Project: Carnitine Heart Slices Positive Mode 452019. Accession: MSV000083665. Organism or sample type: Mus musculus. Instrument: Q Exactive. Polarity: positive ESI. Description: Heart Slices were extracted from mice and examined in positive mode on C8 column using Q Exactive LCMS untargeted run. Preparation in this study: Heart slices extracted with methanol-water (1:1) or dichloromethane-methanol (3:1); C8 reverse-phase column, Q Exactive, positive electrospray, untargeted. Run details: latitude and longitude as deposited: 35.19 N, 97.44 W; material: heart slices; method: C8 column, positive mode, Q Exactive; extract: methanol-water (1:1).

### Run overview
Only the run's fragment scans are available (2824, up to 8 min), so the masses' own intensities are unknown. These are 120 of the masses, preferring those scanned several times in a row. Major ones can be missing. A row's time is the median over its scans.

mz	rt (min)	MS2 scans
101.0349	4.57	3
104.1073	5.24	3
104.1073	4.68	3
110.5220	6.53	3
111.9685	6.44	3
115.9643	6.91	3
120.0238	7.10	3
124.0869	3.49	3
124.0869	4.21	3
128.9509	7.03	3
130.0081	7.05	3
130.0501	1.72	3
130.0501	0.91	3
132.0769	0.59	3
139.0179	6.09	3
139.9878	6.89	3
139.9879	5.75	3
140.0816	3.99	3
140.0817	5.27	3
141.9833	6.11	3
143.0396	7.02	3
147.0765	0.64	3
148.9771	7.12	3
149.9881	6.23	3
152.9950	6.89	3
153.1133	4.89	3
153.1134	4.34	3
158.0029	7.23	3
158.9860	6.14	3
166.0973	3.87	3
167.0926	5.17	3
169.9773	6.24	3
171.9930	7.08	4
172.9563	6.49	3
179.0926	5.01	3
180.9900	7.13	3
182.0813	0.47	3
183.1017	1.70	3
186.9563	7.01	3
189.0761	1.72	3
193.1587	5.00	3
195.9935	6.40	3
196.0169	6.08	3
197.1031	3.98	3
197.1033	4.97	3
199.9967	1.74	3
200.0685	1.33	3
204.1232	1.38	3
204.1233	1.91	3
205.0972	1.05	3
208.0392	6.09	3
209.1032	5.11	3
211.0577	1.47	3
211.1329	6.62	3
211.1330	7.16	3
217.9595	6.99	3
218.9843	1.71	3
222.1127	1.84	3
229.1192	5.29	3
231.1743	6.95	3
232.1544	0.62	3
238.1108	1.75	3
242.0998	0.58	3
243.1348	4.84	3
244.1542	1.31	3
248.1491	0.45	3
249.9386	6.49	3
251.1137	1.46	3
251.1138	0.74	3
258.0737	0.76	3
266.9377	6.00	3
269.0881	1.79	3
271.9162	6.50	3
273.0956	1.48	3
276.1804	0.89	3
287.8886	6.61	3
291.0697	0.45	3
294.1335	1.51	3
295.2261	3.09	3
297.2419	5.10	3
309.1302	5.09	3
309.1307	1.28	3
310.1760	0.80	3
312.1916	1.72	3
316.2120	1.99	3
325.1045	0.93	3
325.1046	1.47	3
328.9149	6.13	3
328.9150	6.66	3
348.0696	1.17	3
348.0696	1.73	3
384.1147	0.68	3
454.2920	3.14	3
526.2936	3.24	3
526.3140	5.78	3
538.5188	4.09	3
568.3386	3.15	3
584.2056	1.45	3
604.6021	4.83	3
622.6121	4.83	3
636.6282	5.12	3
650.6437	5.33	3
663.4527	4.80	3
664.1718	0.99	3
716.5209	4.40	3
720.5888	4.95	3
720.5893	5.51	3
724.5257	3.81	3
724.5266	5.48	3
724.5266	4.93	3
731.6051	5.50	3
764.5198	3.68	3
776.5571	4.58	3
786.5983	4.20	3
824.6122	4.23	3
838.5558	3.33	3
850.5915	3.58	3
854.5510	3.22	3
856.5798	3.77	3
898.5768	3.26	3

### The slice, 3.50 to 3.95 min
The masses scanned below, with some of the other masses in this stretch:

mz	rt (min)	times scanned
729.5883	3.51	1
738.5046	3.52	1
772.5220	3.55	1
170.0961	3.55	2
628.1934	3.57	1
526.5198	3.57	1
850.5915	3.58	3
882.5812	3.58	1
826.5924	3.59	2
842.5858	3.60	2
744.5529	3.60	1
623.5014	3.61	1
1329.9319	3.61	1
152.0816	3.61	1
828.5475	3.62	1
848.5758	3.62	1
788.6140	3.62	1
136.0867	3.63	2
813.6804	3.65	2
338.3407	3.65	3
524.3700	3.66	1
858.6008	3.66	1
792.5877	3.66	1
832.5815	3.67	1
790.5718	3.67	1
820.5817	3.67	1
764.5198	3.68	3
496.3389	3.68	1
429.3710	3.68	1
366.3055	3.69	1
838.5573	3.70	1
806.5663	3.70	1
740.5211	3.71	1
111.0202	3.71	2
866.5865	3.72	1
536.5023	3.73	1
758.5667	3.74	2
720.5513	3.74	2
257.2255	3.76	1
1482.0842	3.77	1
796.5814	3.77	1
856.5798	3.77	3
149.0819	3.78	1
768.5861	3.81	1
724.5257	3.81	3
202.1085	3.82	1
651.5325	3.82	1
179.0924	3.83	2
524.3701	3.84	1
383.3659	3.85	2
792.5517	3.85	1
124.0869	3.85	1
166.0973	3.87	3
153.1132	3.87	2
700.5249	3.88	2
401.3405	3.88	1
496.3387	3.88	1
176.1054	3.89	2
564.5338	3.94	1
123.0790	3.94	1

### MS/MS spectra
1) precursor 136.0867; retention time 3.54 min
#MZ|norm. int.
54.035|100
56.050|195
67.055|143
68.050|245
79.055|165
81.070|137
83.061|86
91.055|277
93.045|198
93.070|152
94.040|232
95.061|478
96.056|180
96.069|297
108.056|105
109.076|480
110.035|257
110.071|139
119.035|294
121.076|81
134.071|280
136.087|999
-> Ion formula C7H10N3+; adduct and structure open. Confidence 0.97.
Peaks:
- 54.035 C3H4N+
- 56.050 C3H6N+
- 67.055 C5H7+
- 68.050 C4H6N+
- 79.055 C6H7+
- 81.070 C6H9+
- 83.061 C4H7N2+
- 93.045 C5H5N2+
- 94.040 C4H4N3+
- 95.061 C5H7N2+
- 96.056 C4H6N3+
- 108.056 C5H6N3+
- 109.076 C6H9N2+
- 110.071 C5H8N3+
- 136.087 C7H10N3+ (precursor)

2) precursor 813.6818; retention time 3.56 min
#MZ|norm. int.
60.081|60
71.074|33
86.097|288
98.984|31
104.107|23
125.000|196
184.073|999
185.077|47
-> Lipid: SM 42:2;O2 (C47H93N2O6P, [M+H]+). Only the total of carbons and double bonds is known.
Peaks:
- 60.081 C3H10N+
- 86.097 C5H12N+
- 125.000 C2H6O4P+

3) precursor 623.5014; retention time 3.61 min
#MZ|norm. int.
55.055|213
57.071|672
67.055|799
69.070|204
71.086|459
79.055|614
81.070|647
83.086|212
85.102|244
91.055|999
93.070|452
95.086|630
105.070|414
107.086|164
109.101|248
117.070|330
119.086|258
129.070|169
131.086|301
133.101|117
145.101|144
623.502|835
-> Ion formula probably C41H67O4+.
Peaks:
- 55.055 C4H7+
- 57.071 C4H9+
- 67.055 C5H7+
- 69.070 C5H9+
- 71.086 C5H11+
- 79.055 C6H7+
- 81.070 C6H9+
- 83.086 C6H11+
- 85.102 C6H13+
- 91.055 C7H7+
- 93.070 C7H9+
- 95.086 C7H11+
- 105.070 C8H9+
- 107.086 C8H11+
- 109.101 C8H13+
- 117.070 C9H9+
- 119.086 C9H11+
- 129.070 C10H9+
- 131.086 C10H11+
- 133.101 C10H13+
- 145.101 C11H13+
- 623.502 C41H67O4+ (precursor)

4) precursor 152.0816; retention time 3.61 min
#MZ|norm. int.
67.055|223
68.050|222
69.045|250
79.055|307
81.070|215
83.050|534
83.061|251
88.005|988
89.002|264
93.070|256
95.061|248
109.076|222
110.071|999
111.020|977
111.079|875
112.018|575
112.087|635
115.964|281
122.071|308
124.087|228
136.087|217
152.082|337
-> Ion formula probably C7H10N3O+. Confidence 0.84.
Peaks:
- 67.055 C5H7+
- 68.050 C4H6N+
- 69.045 C3H5N2+
- 79.055 C6H7+
- 81.070 C6H9+
- 83.050 C5H7O+
- 83.061 C4H7N2+
- 95.061 C5H7N2+
- 109.076 C6H9N2+
- 110.071 C5H8N3+
- 122.071 C6H8N3+
- 124.087 C6H10N3+
- 152.082 C7H10N3O+ (precursor)

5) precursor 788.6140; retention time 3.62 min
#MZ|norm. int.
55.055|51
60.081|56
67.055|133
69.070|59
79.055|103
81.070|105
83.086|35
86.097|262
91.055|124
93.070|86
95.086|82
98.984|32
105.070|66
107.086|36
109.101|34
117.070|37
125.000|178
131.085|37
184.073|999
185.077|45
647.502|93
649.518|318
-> PC 36:1, C44H86NO8P, [M+H]+; phosphatidylcholine by its class-specific fragments. Sum composition; the individual chains are not resolved.
Peaks:
- 55.055 C4H7+
- 60.081 C3H10N+
- 67.055 C5H7+
- 69.070 C5H9+
- 79.055 C6H7+
- 81.070 C6H9+
- 86.097 C5H12N+
- 91.055 C7H7+
- 93.070 C7H9+
- 95.086 C7H11+
- 105.070 C8H9+
- 125.000 C2H6O4P+
- 647.502 C36H72O7P+
- 649.518 C36H74O7P+

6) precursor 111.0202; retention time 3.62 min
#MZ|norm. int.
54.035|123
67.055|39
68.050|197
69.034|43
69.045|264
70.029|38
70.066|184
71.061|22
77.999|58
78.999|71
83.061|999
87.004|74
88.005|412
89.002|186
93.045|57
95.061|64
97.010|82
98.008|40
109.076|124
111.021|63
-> No formula scored well. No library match.

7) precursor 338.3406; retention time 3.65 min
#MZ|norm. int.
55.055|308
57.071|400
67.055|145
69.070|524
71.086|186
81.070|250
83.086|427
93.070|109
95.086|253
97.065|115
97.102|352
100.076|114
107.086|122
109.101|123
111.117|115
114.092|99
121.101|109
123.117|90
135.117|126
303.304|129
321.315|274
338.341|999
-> Ion C22H44NO+, likely [M+H]+ of C22H43NO; structure open. Confidence 0.93. Likely class: Fatty Acyls.
Peaks:
- 55.055 C4H7+
- 57.071 C4H9+
- 67.055 C5H7+
- 69.070 C5H9+
- 71.086 C5H11+
- 81.070 C6H9+
- 83.086 C6H11+
- 93.070 C7H9+
- 95.086 C7H11+
- 97.065 C6H9O+
- 97.102 C7H13+
- 100.076 C5H10NO+
- 107.086 C8H11+
- 109.101 C8H13+
- 111.117 C8H15+
- 114.092 C6H12NO+
- 121.101 C9H13+
- 123.117 C9H15+
- 135.117 C10H15+
- 321.315 C22H41O+
- 338.341 C22H44NO+ (precursor)

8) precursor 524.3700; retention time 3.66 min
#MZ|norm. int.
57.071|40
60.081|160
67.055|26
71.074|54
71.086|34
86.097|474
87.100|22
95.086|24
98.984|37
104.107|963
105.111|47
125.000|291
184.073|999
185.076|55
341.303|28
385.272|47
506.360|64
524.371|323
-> Level 3: LPC 18:0 | C26H54NO7P | [M+H]+.
Peaks:
- 60.081 C3H10N+
- 86.097 C5H12N+
- 104.107 C5H14NO+
- 125.000 C2H6O4P+
- 385.272 C18H42O6P+
- 506.360 C26H53NO6P+
- 524.371 C26H55NO7P+ (precursor)

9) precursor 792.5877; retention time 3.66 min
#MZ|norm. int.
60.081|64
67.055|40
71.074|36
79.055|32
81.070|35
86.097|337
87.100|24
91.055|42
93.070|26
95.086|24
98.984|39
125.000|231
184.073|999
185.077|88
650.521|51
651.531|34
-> Level 3: PC O-38:6 | C46H82NO7P | [M+H]+.
Peaks:
- 60.081 C3H10N+
- 67.055 C5H7+
- 86.097 C5H12N+
- 91.055 C7H7+
- 125.000 C2H6O4P+

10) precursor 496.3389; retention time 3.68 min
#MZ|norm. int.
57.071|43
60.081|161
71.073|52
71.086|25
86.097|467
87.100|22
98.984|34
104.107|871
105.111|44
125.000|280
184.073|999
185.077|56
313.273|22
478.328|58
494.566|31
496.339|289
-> LPC 16:0, C24H50NO7P, [M+H]+; lysophosphatidylcholine by its class-specific fragments.
Peaks:
- 57.071 C4H9+
- 60.081 C3H10N+
- 86.097 C5H12N+
- 104.107 C5H14NO+
- 125.000 C2H6O4P+
- 478.328 C24H49NO6P+
- 496.339 C24H51NO7P+ (precursor)

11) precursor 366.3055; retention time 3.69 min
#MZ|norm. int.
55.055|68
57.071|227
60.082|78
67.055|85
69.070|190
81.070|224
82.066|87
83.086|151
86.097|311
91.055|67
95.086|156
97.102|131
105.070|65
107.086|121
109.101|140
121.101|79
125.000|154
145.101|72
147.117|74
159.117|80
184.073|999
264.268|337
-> Small ions: 159.117 C12H15+, 147.117 C11H15+, 145.101 C11H13+, 121.101 C9H13+, 109.101 C8H13+, 107.086 C8H11+, 105.070 C8H9+, 97.102 C7H13+, 95.086 C7H11+, 91.055 C7H7+, 86.097 C5H12N+, 83.086 C6H11+, 82.066 C5H8N+, 81.070 C6H9+, 69.070 C5H9+, 67.055 C5H7+, 60.082 C3H10N+, 57.071 C4H9+, 55.055 C4H7+. No formula scored well. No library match.

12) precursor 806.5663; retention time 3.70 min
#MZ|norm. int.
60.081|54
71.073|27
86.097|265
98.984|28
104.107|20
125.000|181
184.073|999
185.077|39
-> PC 38:6, C46H80NO8P, [M+H]+; phosphatidylcholine by its class-specific fragments. Only the total of carbons and double bonds is known.
Peaks:
- 60.081 C3H10N+
- 86.097 C5H12N+
- 125.000 C2H6O4P+

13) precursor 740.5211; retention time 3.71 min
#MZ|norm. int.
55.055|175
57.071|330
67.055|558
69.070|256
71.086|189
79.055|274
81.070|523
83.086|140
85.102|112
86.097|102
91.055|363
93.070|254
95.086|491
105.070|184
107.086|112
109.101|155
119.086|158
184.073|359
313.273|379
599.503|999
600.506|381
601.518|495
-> Ion formula C41H75NO8P+; adduct and structure open. Confidence 0.99. Likely class: Glycerophospholipids.
Peaks:
- 55.055 C4H7+
- 57.071 C4H9+
- 67.055 C5H7+
- 69.070 C5H9+
- 71.086 C5H11+
- 79.055 C6H7+
- 81.070 C6H9+
- 83.086 C6H11+
- 85.102 C6H13+
- 86.097 C5H12N+
- 91.055 C7H7+
- 93.070 C7H9+
- 95.086 C7H11+
- 105.070 C8H9+
- 107.086 C8H11+
- 109.101 C8H13+
- 119.086 C9H11+
- 313.273 C19H37O3+
- 599.503 C39H67O4+
- 601.518 C39H69O4+

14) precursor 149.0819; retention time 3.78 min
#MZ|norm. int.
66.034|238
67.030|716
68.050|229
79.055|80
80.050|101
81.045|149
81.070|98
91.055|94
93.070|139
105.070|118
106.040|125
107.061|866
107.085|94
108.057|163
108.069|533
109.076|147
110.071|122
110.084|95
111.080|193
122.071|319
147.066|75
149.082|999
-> Ion formula C7H9N4+; adduct and structure open. Confidence 0.99.
Peaks:
- 66.034 C4H4N+
- 67.030 C3H3N2+
- 68.050 C4H6N+
- 80.050 C5H6N+
- 81.045 C4H5N2+
- 106.040 C5H4N3+
- 107.061 C6H7N2+
- 108.057 C5H6N3+
- 108.069 C6H8N2+•
- 109.076 C6H9N2+
- 122.071 C6H8N3+
- 149.082 C7H9N4+ (precursor)

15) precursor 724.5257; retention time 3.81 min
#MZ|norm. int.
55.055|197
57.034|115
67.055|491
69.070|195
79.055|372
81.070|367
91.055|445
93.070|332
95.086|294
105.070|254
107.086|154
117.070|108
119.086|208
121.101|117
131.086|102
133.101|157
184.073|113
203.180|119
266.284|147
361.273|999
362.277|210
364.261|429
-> Ion formula C41H75NO7P+; adduct and structure open. Confidence 1.00. Likely class: Glycerophospholipids.
Peaks:
- 55.055 C4H7+
- 57.034 C3H5O+
- 67.055 C5H7+
- 69.070 C5H9+
- 79.055 C6H7+
- 81.070 C6H9+
- 91.055 C7H7+
- 93.070 C7H9+
- 95.086 C7H11+
- 105.070 C8H9+
- 107.086 C8H11+
- 117.070 C9H9+
- 119.086 C9H11+
- 121.101 C9H13+
- 131.086 C10H11+
- 133.101 C10H13+
- 203.180 C15H23+
- 266.284 C18H36N+
- 361.273 C23H37O3+
- 364.261 C18H39NO4P+

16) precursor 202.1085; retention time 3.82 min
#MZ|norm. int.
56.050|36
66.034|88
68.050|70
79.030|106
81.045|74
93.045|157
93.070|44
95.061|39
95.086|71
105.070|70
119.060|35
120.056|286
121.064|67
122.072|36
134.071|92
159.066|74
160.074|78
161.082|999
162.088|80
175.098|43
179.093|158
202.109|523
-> Ion formula C10H12N5+; adduct and structure open. Confidence 0.99.
Peaks:
- 66.034 C4H4N+
- 68.050 C4H6N+
- 79.030 C4H3N2+
- 81.045 C4H5N2+
- 93.045 C5H5N2+
- 93.070 C7H9+
- 120.056 C6H6N3+
- 134.071 C7H8N3+
- 159.066 C8H7N4+
- 161.082 C8H9N4+
- 175.098 C9H11N4+
- 202.109 C10H12N5+ (precursor)

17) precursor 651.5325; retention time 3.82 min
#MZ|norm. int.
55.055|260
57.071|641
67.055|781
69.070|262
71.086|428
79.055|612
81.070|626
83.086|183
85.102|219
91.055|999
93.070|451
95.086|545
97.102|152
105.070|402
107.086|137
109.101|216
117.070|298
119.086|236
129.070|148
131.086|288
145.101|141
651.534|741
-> Ion formula probably C43H71O4+.
Peaks:
- 55.055 C4H7+
- 57.071 C4H9+
- 67.055 C5H7+
- 69.070 C5H9+
- 71.086 C5H11+
- 79.055 C6H7+
- 81.070 C6H9+
- 83.086 C6H11+
- 85.102 C6H13+
- 91.055 C7H7+
- 93.070 C7H9+
- 95.086 C7H11+
- 97.102 C7H13+
- 105.070 C8H9+
- 107.086 C8H11+
- 109.101 C8H13+
- 117.070 C9H9+
- 119.086 C9H11+
- 129.070 C10H9+
- 131.086 C10H11+
- 145.101 C11H13+
- 651.534 C43H71O4+ (precursor)

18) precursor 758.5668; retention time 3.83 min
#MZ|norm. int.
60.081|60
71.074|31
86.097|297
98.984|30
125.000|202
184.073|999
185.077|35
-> [M+H]+ of PC 34:2, C42H80NO8P (rule-based lipid annotation).
Peaks:
- 60.081 C3H10N+
- 86.097 C5H12N+
- 125.000 C2H6O4P+

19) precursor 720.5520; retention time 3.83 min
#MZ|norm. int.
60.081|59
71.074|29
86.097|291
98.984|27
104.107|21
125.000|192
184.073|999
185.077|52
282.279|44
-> phosphatidylcholine; PC 31:0; C39H78NO8P; [M+H]+.
Peaks:
- 60.081 C3H10N+
- 86.097 C5H12N+
- 125.000 C2H6O4P+
- 282.279 C18H36NO+

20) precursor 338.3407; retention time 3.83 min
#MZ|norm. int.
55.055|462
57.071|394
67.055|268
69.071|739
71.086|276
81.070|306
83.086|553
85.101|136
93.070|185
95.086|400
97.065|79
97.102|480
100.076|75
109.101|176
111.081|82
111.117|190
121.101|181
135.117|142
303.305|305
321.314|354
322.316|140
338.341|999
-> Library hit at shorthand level: FA 22:1 amide | C22H43NO | [M+H]+.
Peaks:
- 55.055 C4H7+
- 57.071 C4H9+
- 67.055 C5H7+
- 69.071 C5H9+
- 71.086 C5H11+
- 81.070 C6H9+
- 83.086 C6H11+
- 85.101 C6H13+
- 93.070 C7H9+
- 95.086 C7H11+
- 97.065 C6H9O+
- 97.102 C7H13+
- 100.076 C5H10NO+
- 109.101 C8H13+
- 111.081 C7H11O+
- 111.117 C8H15+
- 121.101 C9H13+
- 135.117 C10H15+
- 303.305 C22H39+
- 338.341 C22H44NO+ (precursor)

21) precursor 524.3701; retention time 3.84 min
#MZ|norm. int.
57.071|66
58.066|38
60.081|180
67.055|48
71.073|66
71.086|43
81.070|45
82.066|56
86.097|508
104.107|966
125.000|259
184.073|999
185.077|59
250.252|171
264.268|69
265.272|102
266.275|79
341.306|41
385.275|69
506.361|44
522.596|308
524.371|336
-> [M+H]+ of LPC 18:0, C26H54NO7P (rule-based lipid annotation). Branching and the place of the chain on the backbone are not determined.
Peaks:
- 57.071 C4H9+
- 60.081 C3H10N+
- 67.055 C5H7+
- 71.086 C5H11+
- 81.070 C6H9+
- 82.066 C5H8N+
- 86.097 C5H12N+
- 104.107 C5H14NO+
- 125.000 C2H6O4P+
- 341.306 C21H41O3+
- 506.361 C26H53NO6P+
- 524.371 C26H55NO7P+ (precursor)

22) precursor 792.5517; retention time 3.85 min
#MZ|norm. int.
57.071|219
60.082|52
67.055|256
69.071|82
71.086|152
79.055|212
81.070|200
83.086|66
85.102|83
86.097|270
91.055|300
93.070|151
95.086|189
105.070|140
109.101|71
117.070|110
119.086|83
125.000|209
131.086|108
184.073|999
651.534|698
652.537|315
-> Ion formula C45H79NO8P+; adduct and structure open. Confidence 0.99. Likely class: Glycerophospholipids.
Peaks:
- 57.071 C4H9+
- 60.082 C3H10N+
- 67.055 C5H7+
- 69.071 C5H9+
- 71.086 C5H11+
- 79.055 C6H7+
- 81.070 C6H9+
- 83.086 C6H11+
- 85.102 C6H13+
- 86.097 C5H12N+
- 91.055 C7H7+
- 93.070 C7H9+
- 95.086 C7H11+
- 105.070 C8H9+
- 109.101 C8H13+
- 117.070 C9H9+
- 119.086 C9H11+
- 125.000 C2H6O4P+
- 131.086 C10H11+

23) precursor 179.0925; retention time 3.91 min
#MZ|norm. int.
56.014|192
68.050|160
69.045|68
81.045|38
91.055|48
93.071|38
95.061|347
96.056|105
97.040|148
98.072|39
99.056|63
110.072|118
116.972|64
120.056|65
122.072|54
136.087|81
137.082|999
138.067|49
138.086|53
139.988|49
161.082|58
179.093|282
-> Ion formula probably C8H11N4O+. Confidence 0.57.
Peaks:
- 56.014 C2H2NO+
- 68.050 C4H6N+
- 69.045 C3H5N2+
- 95.061 C5H7N2+
- 96.056 C4H6N3+
- 97.040 C4H5N2O+
- 99.056 C4H7N2O+
- 110.072 C5H8N3+
- 120.056 C6H6N3+
- 122.072 C6H8N3+
- 136.087 C7H10N3+
- 137.082 C6H9N4+
- 138.067 C6H8N3O+
- 161.082 C8H9N4+
- 179.093 C8H11N4O+ (precursor)

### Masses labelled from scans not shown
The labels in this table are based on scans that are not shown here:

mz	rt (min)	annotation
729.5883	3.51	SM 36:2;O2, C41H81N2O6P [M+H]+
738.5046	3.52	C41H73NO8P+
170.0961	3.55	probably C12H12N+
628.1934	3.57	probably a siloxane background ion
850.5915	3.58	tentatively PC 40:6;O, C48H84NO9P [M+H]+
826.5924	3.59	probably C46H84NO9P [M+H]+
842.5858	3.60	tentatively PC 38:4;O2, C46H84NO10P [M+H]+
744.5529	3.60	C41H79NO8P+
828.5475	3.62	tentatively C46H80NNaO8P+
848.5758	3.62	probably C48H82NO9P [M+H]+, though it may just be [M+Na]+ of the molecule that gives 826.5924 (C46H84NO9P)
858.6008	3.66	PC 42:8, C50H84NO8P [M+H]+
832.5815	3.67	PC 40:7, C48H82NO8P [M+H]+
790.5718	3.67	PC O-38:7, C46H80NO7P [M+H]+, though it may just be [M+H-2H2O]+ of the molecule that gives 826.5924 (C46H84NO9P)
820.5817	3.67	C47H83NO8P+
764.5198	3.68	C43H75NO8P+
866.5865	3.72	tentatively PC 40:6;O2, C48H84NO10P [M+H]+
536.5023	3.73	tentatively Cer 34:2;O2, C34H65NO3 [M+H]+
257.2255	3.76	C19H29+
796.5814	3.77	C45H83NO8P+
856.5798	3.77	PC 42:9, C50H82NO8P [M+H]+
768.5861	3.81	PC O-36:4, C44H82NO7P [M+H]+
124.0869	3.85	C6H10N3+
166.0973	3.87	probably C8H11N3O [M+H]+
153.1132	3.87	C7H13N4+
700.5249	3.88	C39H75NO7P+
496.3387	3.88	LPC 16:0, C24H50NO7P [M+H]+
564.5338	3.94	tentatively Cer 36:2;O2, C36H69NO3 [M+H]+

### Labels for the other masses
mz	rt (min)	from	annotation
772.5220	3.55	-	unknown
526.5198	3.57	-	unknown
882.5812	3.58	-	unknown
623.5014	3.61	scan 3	tentatively C41H67O4+
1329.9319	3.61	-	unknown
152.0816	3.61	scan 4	tentatively C7H10N3O+
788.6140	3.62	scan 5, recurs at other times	PC 36:1, C44H86NO8P [M+H]+ (perhaps background, or a peak's tail)
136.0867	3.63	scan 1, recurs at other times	C7H10N3+ (perhaps background, or a peak's tail)
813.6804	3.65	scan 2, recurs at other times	SM 42:2;O2, C47H93N2O6P [M+H]+ (perhaps background, or a peak's tail)
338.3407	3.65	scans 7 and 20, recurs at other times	putatively FA 22:1 amide, C22H43NO [M+H]+, usually a lab contaminant (perhaps background, or a peak's tail)
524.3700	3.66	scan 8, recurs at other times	LPC 18:0, C26H54NO7P [M+H]+ (perhaps background, or a peak's tail)
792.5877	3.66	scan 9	PC O-38:6, C46H82NO7P [M+H]+
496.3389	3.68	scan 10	LPC 16:0, C24H50NO7P [M+H]+
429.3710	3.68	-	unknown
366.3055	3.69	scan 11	unknown
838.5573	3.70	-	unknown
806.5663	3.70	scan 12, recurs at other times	PC 38:6, C46H80NO8P [M+H]+ (perhaps background, or a peak's tail)
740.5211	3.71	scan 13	C41H75NO8P+
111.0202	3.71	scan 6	unknown
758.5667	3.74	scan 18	PC 34:2, C42H80NO8P [M+H]+
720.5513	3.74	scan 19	PC 31:0, C39H78NO8P [M+H]+
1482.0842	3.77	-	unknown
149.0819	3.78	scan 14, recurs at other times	C7H9N4+ (perhaps background, or a peak's tail)
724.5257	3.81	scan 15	C41H75NO7P+
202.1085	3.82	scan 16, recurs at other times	C10H12N5+ (perhaps background, or a peak's tail)
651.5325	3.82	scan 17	tentatively C43H71O4+
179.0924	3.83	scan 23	tentatively C8H11N4O+
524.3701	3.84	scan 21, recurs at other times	LPC 18:0, C26H54NO7P [M+H]+ (perhaps background, or a peak's tail)
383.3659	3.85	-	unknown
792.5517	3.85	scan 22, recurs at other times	C45H79NO8P+ (perhaps background, or a peak's tail)
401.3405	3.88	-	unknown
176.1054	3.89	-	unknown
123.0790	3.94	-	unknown